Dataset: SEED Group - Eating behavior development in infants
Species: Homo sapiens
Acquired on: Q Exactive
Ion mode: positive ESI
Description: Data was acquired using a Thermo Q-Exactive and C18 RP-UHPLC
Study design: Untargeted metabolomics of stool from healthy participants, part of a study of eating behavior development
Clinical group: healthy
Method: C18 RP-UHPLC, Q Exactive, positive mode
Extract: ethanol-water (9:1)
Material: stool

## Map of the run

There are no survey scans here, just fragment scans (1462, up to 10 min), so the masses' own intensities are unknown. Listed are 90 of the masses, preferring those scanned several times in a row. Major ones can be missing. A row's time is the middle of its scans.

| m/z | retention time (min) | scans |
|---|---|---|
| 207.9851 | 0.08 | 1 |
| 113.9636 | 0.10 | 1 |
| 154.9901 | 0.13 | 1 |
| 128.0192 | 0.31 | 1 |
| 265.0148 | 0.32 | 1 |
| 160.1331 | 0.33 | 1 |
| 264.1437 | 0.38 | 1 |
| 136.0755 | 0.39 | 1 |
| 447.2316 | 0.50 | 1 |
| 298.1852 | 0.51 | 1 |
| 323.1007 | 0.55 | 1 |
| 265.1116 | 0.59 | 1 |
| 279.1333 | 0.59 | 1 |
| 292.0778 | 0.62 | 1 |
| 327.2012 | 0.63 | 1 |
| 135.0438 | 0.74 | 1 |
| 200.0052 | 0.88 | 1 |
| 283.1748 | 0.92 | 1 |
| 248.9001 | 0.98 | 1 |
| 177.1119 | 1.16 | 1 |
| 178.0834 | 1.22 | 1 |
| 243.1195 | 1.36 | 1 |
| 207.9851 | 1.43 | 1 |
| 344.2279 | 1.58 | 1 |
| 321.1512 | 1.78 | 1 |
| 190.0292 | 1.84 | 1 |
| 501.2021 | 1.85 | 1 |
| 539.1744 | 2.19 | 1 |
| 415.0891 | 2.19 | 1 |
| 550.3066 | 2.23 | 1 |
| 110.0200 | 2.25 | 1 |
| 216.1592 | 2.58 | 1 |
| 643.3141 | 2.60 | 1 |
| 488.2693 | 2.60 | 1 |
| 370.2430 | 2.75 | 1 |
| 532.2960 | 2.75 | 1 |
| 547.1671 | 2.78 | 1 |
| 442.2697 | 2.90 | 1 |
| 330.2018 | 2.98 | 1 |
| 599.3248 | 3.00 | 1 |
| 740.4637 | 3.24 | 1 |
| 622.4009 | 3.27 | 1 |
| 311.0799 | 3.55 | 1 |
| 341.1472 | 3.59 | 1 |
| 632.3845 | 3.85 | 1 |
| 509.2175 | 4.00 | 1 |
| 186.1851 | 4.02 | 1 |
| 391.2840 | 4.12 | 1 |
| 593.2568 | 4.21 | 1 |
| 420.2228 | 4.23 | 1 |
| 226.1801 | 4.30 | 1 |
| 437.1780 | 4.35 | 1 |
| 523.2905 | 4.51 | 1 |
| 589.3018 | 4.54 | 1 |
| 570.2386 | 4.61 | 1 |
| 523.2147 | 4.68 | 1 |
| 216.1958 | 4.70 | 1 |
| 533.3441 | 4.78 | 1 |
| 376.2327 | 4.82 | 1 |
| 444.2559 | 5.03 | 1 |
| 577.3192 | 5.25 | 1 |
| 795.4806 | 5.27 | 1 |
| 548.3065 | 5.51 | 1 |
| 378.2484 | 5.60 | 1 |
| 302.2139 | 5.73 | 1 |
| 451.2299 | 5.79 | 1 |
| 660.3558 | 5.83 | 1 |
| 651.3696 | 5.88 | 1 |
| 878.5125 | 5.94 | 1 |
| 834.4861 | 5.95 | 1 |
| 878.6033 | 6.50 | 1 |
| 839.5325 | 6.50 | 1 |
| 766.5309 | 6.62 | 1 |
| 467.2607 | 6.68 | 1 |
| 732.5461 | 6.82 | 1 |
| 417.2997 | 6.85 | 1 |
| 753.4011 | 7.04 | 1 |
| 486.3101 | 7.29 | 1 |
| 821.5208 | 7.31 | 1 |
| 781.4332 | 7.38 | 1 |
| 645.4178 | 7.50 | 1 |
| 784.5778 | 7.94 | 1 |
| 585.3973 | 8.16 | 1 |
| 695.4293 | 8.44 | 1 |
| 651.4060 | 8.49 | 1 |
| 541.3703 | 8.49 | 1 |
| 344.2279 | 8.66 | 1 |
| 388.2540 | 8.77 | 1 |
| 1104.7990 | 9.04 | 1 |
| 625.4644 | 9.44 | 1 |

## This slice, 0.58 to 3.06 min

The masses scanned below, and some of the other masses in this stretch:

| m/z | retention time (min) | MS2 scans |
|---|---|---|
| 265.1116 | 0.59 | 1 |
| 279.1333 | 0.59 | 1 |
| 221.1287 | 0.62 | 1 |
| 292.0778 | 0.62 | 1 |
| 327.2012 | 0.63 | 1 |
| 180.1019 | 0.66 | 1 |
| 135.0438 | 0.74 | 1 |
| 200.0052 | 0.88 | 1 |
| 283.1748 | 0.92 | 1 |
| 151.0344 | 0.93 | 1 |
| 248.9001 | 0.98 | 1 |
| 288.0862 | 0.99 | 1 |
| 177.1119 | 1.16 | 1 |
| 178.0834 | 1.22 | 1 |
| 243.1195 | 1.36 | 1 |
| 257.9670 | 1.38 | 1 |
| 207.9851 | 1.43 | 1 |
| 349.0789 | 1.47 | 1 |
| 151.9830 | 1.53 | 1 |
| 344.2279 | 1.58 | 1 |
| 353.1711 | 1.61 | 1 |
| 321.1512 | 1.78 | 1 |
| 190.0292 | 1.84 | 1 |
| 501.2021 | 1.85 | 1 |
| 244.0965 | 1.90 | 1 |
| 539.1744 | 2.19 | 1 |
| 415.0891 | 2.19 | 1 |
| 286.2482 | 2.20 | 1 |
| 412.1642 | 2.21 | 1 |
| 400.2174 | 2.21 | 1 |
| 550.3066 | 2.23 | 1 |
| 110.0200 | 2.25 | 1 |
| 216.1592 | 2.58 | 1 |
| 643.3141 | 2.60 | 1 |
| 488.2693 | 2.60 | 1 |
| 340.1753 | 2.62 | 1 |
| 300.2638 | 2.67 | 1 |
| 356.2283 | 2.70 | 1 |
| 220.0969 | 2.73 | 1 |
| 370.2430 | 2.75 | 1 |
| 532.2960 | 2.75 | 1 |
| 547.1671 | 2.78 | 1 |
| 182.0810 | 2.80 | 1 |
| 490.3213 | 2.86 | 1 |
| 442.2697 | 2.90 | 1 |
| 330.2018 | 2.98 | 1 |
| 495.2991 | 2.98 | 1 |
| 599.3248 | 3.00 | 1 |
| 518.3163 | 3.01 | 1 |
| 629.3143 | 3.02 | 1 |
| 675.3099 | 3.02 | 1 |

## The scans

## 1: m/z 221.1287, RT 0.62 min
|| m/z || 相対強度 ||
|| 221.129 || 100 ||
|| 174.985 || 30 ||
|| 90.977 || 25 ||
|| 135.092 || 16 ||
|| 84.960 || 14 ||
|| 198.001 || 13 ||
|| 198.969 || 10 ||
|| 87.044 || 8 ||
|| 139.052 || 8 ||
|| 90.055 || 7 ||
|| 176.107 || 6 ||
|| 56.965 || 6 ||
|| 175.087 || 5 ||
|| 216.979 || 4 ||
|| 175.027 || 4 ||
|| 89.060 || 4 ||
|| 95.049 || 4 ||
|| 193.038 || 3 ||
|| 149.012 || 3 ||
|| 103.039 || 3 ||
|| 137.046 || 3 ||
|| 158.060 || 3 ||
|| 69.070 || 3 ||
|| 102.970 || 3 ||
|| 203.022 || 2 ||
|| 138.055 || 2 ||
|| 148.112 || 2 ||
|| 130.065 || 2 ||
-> Best ion formula, uncertain: C12H17N2O2+. This ion alone may not settle the call.

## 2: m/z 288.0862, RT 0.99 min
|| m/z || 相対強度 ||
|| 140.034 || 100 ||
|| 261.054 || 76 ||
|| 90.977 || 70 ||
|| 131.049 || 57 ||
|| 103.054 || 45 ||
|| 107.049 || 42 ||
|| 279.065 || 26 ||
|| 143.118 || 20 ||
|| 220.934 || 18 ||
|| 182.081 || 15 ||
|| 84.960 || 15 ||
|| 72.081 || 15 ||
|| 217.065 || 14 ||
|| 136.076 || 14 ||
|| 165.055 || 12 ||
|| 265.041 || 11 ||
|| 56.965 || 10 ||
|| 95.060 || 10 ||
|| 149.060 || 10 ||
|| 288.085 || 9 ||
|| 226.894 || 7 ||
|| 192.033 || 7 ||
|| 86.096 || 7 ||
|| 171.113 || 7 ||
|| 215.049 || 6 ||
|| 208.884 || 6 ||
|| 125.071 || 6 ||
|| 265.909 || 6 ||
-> Fragments with one fitting formula: 171.113 C8H15N2O2+, 143.118 C7H15N2O+, 140.034 C6H6NO3+, 136.076 C8H10NO+, 125.071 C6H9N2O+, 107.049 C7H7O+, 103.054 C8H7+, 95.060 C5H7N2+, 86.096 C5H12N+, 72.081 C4H10N+.

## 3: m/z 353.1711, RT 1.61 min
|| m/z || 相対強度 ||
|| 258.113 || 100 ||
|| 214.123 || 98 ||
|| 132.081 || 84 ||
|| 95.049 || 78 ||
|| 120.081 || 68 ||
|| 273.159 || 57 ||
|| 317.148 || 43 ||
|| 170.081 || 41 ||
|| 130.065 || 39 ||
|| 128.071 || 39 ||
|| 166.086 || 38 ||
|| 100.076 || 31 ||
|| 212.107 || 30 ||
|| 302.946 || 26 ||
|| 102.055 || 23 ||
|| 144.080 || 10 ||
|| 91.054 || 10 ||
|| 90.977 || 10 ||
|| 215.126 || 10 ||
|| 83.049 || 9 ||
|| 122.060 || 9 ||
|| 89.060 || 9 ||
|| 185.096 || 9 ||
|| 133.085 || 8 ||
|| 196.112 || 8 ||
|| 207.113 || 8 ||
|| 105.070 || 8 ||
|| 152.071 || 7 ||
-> C17H25N2O6+; most likely C17H24N2O6 as [M+H]+. No structure assigned. A better scan would help confirm this. Confidence 0.86.
Annotated peaks:
  m/z 273.159 C16H21N2O2+ loss of CH4O4
  m/z 258.113 C15H16NO3+
  m/z 214.123 C14H16NO+ loss of C3H9NO5
  m/z 212.107 C14H14NO+
  m/z 207.113 C11H15N2O2+ loss of C6H10O4
  m/z 196.112 C14H14N+
  m/z 185.096 C13H13O+ loss of C4H12N2O5
  m/z 170.081 C8H12NO3+ loss of C9H13NO3
  m/z 166.086 C9H12NO2+ loss of C8H13NO4
  m/z 152.071 C8H10NO2+
  m/z 144.080 C10H10N+
  m/z 132.081 C9H10N+
  m/z 130.065 C9H8N+
  m/z 128.071 C6H10NO2+
  m/z 122.060 C7H8NO+
  m/z 120.081 C8H10N+
  m/z 105.070 C8H9+
  m/z 102.055 C4H8NO2+
  m/z 100.076 C5H10NO+
  m/z 95.049 C6H7O+
  m/z 91.054 C7H7+
  m/z 89.060 C4H9O2+
  m/z 83.049 C5H7O+

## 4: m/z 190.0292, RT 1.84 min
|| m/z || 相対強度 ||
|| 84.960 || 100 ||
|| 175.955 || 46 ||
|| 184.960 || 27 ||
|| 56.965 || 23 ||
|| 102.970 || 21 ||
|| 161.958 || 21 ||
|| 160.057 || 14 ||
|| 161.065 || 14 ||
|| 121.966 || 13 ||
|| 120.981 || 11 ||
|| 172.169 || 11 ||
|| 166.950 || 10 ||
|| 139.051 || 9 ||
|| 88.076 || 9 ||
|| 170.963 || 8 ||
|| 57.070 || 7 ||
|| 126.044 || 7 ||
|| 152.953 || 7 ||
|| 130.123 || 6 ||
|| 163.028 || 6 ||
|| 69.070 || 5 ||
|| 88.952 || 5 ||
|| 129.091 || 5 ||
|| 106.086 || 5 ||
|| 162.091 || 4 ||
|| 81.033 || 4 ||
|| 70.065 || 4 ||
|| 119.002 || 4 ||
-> Precursor loses C5H8 to 121.966.

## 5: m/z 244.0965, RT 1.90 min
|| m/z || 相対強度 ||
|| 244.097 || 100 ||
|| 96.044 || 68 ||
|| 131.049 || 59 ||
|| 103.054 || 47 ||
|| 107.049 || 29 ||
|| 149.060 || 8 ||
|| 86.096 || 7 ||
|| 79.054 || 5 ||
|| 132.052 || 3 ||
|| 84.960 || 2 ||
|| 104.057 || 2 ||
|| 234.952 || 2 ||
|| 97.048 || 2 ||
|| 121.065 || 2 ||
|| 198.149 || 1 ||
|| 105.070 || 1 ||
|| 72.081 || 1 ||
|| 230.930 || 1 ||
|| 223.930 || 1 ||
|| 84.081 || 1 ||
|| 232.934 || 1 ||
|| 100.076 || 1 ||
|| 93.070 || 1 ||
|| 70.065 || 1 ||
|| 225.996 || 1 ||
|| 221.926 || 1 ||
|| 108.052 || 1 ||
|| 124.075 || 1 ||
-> The ion is C14H14NO3+. Confidence 0.94.
Annotated peaks:
  m/z 244.097 C14H14NO3+ (precursor)
  m/z 149.060 C9H9O2+ loss of C5H5NO
  m/z 131.049 C9H7O+ loss of C5H7NO2
  m/z 107.049 C7H7O+ loss of C7H7NO2
  m/z 103.054 C8H7+ loss of C6H7NO3
  m/z 96.044 C5H6NO+ loss of C9H8O2
  m/z 79.054 C6H7+ loss of C8H7NO3

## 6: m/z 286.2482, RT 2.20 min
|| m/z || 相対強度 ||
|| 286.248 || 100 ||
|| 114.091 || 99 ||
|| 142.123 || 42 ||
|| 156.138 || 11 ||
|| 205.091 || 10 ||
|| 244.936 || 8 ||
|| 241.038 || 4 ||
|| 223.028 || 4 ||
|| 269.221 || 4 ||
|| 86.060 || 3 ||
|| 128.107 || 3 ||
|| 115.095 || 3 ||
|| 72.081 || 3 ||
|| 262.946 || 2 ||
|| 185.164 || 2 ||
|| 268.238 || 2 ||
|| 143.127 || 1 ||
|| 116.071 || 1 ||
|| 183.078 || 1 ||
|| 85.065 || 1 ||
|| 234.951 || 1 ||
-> The ion is C15H32N3O2+. Confidence 0.96.
Annotated peaks:
  m/z 286.248 C15H32N3O2+ (precursor)
  m/z 156.138 C9H18NO+ loss of C6H14N2O
  m/z 142.123 C8H16NO+ loss of C7H16N2O
  m/z 114.091 C6H12NO+ loss of C9H20N2O

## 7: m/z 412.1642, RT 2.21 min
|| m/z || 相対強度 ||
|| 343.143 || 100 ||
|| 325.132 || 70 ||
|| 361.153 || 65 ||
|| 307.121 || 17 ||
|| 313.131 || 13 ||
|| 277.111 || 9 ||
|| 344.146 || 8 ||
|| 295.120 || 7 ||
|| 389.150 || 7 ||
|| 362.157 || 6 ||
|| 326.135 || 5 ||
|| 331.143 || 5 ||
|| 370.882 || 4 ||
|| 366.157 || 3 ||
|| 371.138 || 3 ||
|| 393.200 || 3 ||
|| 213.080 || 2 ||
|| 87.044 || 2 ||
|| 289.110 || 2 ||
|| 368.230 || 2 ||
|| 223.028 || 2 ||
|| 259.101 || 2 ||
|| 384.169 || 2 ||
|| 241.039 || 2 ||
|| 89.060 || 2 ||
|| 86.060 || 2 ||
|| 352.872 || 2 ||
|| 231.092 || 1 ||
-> Formula candidates: C16H30NO9S+, score 0.29.

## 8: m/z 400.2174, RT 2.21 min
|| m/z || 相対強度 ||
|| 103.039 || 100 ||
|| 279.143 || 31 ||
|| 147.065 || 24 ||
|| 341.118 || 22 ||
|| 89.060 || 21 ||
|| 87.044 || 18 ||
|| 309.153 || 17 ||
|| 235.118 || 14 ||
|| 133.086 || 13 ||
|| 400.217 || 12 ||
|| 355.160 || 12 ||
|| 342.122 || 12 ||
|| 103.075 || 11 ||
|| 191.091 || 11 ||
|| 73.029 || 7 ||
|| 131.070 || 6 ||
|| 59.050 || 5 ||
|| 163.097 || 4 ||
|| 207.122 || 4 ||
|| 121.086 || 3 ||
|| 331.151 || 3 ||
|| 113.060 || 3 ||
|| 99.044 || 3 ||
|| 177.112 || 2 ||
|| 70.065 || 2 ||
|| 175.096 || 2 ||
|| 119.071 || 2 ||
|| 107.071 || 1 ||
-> C16H34NO10+; most likely C16H30O10 as [M+NH4]+. No structure assigned. Confidence 0.90. Likely class: Carboxylic acids and derivatives.
Structure candidates for C16H30O10 [M+NH4]+, most likely first:
  14% COC(=O)CCOCCOCCOCCOCCOCCOCC(=O)O
  11% CCOC(=O)COCCOCCOCCOCCOCCOCC(=O)O (in silico)
  75% not listed
Annotated peaks:
  m/z 400.217 C16H34NO10+ (precursor)
  m/z 355.160 C14H27O10+ loss of C2H7N
  m/z 309.153 C13H25O8+ loss of C3H9NO2
  m/z 279.143 C12H23O7+ loss of C4H11NO3
  m/z 235.118 C10H19O6+ loss of C6H15NO4
  m/z 207.122 C9H19O5+ loss of C7H15NO5
  m/z 191.091 C8H15O5+
  m/z 163.097 C7H15O4+
  m/z 147.065 C6H11O4+
  m/z 131.070 C6H11O3+
  m/z 103.075 C5H11O2+
  m/z 103.039 C4H7O3+
  m/z 89.060 C4H9O2+
  m/z 87.044 C4H7O2+
  m/z 73.029 C3H5O2+
  m/z 59.050 C3H7O+

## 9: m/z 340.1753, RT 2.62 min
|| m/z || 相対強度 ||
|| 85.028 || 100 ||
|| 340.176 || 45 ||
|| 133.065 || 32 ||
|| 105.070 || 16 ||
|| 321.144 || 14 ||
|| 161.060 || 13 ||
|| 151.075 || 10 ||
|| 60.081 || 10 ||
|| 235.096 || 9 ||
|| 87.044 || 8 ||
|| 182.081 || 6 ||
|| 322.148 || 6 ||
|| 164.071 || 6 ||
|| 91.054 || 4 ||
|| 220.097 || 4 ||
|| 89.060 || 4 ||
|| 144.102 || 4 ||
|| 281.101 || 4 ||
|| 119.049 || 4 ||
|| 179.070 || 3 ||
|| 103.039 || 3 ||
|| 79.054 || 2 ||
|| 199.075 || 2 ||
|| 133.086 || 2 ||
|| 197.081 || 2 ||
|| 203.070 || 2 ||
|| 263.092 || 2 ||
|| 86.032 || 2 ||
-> The ion is C17H26NO6+. Confidence 1.00.
Annotated peaks:
  m/z 340.176 C17H26NO6+ (precursor)
  m/z 235.096 C13H15O4+ loss of C4H11NO2
  m/z 220.097 C12H14NO3+ loss of C5H12O3
  m/z 182.081 C9H12NO3+ loss of C8H14O3
  m/z 164.071 C9H10NO2+ loss of C8H16O4
  m/z 161.060 C10H9O2+ loss of C7H17NO4
  m/z 151.075 C9H11O2+ loss of C8H15NO4
  m/z 133.065 C9H9O+
  m/z 105.070 C8H9+
  m/z 91.054 C7H7+
  m/z 87.044 C4H7O2+
  m/z 85.028 C4H5O2+
  m/z 60.081 C3H10N+

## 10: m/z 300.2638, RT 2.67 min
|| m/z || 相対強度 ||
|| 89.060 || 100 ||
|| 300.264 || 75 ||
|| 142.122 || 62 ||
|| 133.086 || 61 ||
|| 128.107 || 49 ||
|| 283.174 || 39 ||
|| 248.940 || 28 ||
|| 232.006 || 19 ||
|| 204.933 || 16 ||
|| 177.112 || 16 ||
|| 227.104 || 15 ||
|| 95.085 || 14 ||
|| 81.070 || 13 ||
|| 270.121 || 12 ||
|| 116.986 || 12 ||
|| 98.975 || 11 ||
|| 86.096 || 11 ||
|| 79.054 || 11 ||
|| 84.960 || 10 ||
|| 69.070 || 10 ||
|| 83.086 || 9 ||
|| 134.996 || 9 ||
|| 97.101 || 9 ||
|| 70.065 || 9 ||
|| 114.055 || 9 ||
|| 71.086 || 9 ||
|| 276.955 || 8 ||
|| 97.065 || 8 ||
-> Fragments with one fitting formula: 142.122 C8H16NO+, 128.107 C7H14NO+, 114.055 C5H8NO2+, 97.101 C7H13+, 97.065 C6H9O+, 95.085 C7H11+, 89.060 C4H9O2+, 86.096 C5H12N+, 83.086 C6H11+, 81.070 C6H9+, 79.054 C6H7+, 71.086 C5H11+, 70.065 C4H8N+, 69.070 C5H9+. Often a marker: 89.060 (polyethylene glycol unit); isomers are possible.

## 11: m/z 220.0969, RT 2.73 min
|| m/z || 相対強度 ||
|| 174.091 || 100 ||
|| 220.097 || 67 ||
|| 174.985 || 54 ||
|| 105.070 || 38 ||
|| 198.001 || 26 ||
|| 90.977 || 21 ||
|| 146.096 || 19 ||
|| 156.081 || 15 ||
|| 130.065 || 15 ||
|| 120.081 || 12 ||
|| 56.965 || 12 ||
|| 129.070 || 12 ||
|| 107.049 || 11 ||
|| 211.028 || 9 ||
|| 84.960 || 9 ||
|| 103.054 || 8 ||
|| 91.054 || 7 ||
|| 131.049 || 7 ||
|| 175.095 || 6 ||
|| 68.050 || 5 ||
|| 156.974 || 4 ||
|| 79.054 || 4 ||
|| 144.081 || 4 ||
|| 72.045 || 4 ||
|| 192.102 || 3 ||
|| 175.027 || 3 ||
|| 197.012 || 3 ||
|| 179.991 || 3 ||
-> The ion is C12H14NO3+. Confidence 0.99.
Annotated peaks:
  m/z 220.097 C12H14NO3+ (precursor)
  m/z 174.091 C11H12NO+ loss of CH2O2
  m/z 156.081 C11H10N+ loss of CH2O2 + H2O
  m/z 146.096 C10H12N+ loss of C2H2O3
  m/z 144.081 C10H10N+ loss of C2H4O3
  m/z 131.049 C9H7O+ loss of C3H7NO2
  m/z 130.065 C9H8N+ loss of C3H6O3
  m/z 129.070 C10H9+ loss of C2H5NO3
  m/z 120.081 C8H10N+ loss of C4H4O3
  m/z 107.049 C7H7O+ loss of C5H7NO2
  m/z 105.070 C8H9+ loss of C4H5NO3
  m/z 103.054 C8H7+ loss of C4H7NO3
  m/z 91.054 C7H7+ loss of C5H7NO3
  m/z 79.054 C6H7+ loss of C6H7NO3
  m/z 68.050 C4H6N+ loss of C8H8O3

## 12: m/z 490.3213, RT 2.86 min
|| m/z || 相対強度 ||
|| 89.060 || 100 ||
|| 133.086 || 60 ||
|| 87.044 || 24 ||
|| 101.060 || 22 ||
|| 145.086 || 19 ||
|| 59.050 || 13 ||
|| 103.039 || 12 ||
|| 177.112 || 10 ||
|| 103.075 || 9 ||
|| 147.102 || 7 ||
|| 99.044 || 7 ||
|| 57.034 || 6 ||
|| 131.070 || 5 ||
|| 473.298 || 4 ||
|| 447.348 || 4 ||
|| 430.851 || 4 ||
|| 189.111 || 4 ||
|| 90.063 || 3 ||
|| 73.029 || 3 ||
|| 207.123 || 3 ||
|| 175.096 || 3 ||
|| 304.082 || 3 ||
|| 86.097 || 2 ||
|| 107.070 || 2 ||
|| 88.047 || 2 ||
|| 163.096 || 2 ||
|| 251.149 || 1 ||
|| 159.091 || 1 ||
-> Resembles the [M+NH4]+ spectrum of undecaethylene glycol (OCCOCCOCCOCCOCCOCCOCCOCCOCCOCCOCCO, m/z 520.3328); the precursor differs by -CH2O. Ion C21H48NO11+, neutral C21H44O11. The scaffold is a hypothesis.
Annotated peaks:
  m/z 177.112 C8H17O4+
  m/z 175.096 C8H15O4+
  m/z 147.102 C7H15O3+
  m/z 145.086 C7H13O3+
  m/z 131.070 C6H11O3+
  m/z 103.075 C5H11O2+
  m/z 101.060 C5H9O2+
  m/z 89.060 C4H9O2+
  m/z 87.044 C4H7O2+
  m/z 59.050 C3H7O+
  m/z 57.034 C3H5O+

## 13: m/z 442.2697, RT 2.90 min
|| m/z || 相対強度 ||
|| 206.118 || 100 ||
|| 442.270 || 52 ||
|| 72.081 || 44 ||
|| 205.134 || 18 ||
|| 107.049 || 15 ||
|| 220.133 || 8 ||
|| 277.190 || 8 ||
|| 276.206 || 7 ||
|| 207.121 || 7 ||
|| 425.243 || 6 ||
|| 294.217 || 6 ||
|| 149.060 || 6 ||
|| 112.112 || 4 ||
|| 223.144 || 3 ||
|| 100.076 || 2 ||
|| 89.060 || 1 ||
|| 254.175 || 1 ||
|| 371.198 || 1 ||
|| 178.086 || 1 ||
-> C25H36N3O4+; most likely C25H35N3O4 as [M+H]+. No structure assigned. Confidence 0.97.
Structure candidates for C25H35N3O4 [M+H]+, most likely first:
  17% NCCCCN(CCCNC(=O)CCc1ccc(O)cc1)C(=O)CCc1ccc(O)cc1 (in silico)
  3% O=C(CCc1ccc(O)cc1)NCCCCNCCCNC(=O)CCc1ccc(O)cc1 (in silico)
  80% not listed
Annotated peaks:
  m/z 442.270 C25H36N3O4+ (precursor)
  m/z 425.243 C25H33N2O4+ loss of NH3
  m/z 294.217 C16H28N3O2+ loss of C9H8O2
  m/z 276.206 C16H26N3O+ loss of C9H10O3
  m/z 220.133 C13H18NO2+
  m/z 206.118 C12H16NO2+
  m/z 205.134 C12H17N2O+
  m/z 149.060 C9H9O2+
  m/z 107.049 C7H7O+
  m/z 72.081 C4H10N+

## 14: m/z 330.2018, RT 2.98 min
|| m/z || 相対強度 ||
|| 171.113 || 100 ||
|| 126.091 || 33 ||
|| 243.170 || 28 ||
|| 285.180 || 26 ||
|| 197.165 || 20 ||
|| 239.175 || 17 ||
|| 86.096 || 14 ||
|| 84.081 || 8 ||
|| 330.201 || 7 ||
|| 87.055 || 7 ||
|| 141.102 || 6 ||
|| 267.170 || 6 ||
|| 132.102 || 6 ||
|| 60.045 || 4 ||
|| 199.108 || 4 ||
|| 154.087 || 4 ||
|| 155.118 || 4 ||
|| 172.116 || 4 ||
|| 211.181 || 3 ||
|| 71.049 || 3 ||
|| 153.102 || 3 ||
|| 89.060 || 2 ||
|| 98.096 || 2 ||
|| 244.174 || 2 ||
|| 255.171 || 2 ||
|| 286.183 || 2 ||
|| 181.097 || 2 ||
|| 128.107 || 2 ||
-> The ion is C15H28N3O5+. Confidence 0.92.
Annotated peaks:
  m/z 330.201 C15H28N3O5+ (precursor)
  m/z 285.180 C14H25N2O4+ loss of CH3NO
  m/z 267.170 C14H23N2O3+ loss of CH5NO2
  m/z 243.170 C12H23N2O3+ loss of C3H5NO2
  m/z 239.175 C13H23N2O2+ loss of C2H5NO3
  m/z 199.108 C9H15N2O3+ loss of C6H13NO2
  m/z 197.165 C11H21N2O+ loss of C4H7NO4
  m/z 171.113 C8H15N2O2+ loss of C7H13NO3
  m/z 141.102 C7H13N2O+ loss of C8H15NO4
  m/z 132.102 C6H14NO2+ loss of C9H14N2O3
  m/z 126.091 C7H12NO+
  m/z 87.055 C3H7N2O+
  m/z 86.096 C5H12N+
  m/z 84.081 C5H10N+
  m/z 60.045 C2H6NO+

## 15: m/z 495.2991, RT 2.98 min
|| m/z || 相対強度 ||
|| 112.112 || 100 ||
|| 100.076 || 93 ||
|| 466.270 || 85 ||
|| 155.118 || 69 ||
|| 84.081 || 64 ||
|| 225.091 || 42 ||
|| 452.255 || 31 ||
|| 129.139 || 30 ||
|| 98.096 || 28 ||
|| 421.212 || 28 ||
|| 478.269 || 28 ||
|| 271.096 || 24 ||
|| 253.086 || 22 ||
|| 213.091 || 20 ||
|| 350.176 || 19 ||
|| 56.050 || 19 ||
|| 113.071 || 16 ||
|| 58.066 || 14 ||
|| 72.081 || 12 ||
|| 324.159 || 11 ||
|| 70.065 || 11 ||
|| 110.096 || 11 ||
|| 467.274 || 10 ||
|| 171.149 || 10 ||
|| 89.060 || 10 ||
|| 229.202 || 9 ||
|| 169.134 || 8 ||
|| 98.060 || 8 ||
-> C28H39N4O4+; most likely C28H38N4O4 as [M+H]+. No structure assigned. Confidence 0.99.
Structure candidates for C28H38N4O4 [M+H]+, most likely first:
  18% O=C1CC2NCCCNCCCCN(CCCN1)C(=O)CCc1ccc(O)c(c1)Oc1ccc2cc1 (in silico)
  82% not listed
Annotated peaks:
  m/z 478.269 C28H36N3O4+ loss of NH3
  m/z 466.270 C27H36N3O4+ loss of CH3N
  m/z 452.255 C26H34N3O4+ loss of C2H5N
  m/z 421.212 C25H29N2O4+ loss of C3H10N2
  m/z 350.176 C22H24NO3+ loss of C6H15N3O
  m/z 324.159 C20H22NO3+ loss of C8H17N3O
  m/z 271.096 C16H15O4+
  m/z 253.086 C16H13O3+
  m/z 229.202 C11H25N4O+
  m/z 225.091 C15H13O2+
  m/z 213.091 C14H13O2+
  m/z 171.149 C9H19N2O+
  m/z 169.134 C9H17N2O+
  m/z 155.118 C8H15N2O+
  m/z 129.139 C7H17N2+
  m/z 113.071 C5H9N2O+
  m/z 112.112 C7H14N+
  m/z 110.096 C7H12N+
  m/z 100.076 C5H10NO+
  m/z 98.096 C6H12N+
  m/z 98.060 C5H8NO+
  m/z 84.081 C5H10N+
  m/z 72.081 C4H10N+
  m/z 70.065 C4H8N+
  m/z 58.066 C3H8N+
  m/z 56.050 C3H6N+

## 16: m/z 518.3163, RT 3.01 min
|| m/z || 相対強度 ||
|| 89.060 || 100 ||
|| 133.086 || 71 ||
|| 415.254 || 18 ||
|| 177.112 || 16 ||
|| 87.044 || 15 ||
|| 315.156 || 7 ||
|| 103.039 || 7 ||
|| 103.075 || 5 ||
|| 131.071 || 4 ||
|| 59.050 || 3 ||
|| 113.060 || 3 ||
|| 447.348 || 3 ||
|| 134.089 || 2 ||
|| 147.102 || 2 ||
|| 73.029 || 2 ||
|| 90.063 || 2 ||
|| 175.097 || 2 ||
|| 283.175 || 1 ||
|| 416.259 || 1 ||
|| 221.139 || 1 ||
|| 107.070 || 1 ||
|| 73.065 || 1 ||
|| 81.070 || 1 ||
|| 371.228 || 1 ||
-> C22H48NO12+; most likely C22H44O12 as [M+NH4]+. No structure assigned. Confidence 0.85.
Structure candidates, most likely first:
  23% COC(=O)CCOCCOCCOCCOCCOCCOCCOCCOCCOCCO as [M+NH4]+
  22% NOCCOCCOCCOCCOCCOCCOCCOCCOCCOCCOCCO as [M+H]+
  55% not listed
Annotated peaks:
  m/z 415.254 C18H39O10+ loss of C4H9NO2
  m/z 177.112 C8H17O4+
  m/z 131.071 C6H11O3+
  m/z 103.075 C5H11O2+
  m/z 103.039 C4H7O3+
  m/z 89.060 C4H9O2+
  m/z 87.044 C4H7O2+

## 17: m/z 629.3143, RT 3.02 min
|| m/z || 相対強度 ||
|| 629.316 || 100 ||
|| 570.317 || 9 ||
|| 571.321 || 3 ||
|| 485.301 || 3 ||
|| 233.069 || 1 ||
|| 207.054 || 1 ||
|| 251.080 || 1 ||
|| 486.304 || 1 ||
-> Best ion formula, uncertain: C26H54KO14+. This ion alone may not settle the call.

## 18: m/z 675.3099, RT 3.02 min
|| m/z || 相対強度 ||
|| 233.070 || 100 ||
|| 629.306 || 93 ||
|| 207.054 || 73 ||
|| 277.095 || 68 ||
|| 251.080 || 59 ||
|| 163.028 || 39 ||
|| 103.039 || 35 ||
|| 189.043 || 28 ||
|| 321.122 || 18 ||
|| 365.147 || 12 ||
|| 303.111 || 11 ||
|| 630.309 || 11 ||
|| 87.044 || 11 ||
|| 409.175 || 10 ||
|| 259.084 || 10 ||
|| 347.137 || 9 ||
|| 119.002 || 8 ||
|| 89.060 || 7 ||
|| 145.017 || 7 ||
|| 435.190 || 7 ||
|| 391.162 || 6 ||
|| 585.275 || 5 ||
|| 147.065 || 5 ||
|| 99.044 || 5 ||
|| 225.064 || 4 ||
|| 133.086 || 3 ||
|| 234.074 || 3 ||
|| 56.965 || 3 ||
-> Precursor loses CH2O2 to 629.306. Fragments with one fitting formula: 103.039 C4H7O3+, 99.044 C5H7O2+, 89.060 C4H9O2+, 87.044 C4H7O2+.

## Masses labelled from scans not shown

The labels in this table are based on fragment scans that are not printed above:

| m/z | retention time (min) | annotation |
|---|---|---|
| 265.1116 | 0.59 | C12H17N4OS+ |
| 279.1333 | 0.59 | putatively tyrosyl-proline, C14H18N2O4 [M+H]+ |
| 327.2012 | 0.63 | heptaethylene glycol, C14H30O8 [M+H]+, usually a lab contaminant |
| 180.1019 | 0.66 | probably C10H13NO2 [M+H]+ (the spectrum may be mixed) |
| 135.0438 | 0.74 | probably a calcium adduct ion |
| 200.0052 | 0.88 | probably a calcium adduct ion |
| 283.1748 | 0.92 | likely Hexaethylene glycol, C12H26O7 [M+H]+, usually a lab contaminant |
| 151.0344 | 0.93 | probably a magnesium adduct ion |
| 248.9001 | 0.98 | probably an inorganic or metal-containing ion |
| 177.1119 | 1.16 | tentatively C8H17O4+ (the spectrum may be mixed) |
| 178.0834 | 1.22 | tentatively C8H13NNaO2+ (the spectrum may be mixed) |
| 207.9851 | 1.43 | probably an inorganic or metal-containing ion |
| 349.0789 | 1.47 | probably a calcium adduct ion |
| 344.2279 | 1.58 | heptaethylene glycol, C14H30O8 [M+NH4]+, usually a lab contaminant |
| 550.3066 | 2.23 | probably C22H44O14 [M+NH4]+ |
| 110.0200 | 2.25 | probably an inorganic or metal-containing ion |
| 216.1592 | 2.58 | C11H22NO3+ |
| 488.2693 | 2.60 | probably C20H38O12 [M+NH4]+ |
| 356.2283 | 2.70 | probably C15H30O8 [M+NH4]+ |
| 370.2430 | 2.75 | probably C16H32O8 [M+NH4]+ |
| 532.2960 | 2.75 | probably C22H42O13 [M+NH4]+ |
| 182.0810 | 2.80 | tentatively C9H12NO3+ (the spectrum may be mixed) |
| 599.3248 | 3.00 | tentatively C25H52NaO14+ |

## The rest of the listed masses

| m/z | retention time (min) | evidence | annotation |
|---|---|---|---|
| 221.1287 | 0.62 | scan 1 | tentatively C12H17N2O2+ |
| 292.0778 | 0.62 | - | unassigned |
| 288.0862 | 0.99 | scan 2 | unassigned |
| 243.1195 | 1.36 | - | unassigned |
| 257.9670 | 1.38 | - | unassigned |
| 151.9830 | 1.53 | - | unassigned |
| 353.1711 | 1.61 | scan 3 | probably C17H24N2O6 [M+H]+ |
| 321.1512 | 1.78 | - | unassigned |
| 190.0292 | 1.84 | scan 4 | unassigned |
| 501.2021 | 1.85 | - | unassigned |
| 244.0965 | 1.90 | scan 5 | C14H14NO3+ |
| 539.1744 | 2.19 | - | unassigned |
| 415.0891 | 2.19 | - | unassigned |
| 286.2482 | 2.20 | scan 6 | C15H32N3O2+ |
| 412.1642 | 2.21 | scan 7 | unassigned |
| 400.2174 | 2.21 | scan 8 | probably C16H30O10 [M+NH4]+ |
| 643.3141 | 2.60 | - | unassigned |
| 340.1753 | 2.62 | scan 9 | C17H26NO6+ |
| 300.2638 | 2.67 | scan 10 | unassigned |
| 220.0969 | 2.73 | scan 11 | C12H14NO3+ |
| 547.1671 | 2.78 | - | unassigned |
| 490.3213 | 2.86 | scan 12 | probably C21H44O11 [M+NH4]+ |
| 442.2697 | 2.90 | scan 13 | probably C25H35N3O4 [M+H]+ |
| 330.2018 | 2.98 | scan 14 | C15H28N3O5+ |
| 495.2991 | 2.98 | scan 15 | probably C28H38N4O4 [M+H]+ |
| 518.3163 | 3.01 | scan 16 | probably C22H44O12 [M+NH4]+ |
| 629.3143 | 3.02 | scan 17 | tentatively C26H54KO14+ |
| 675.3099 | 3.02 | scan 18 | unassigned |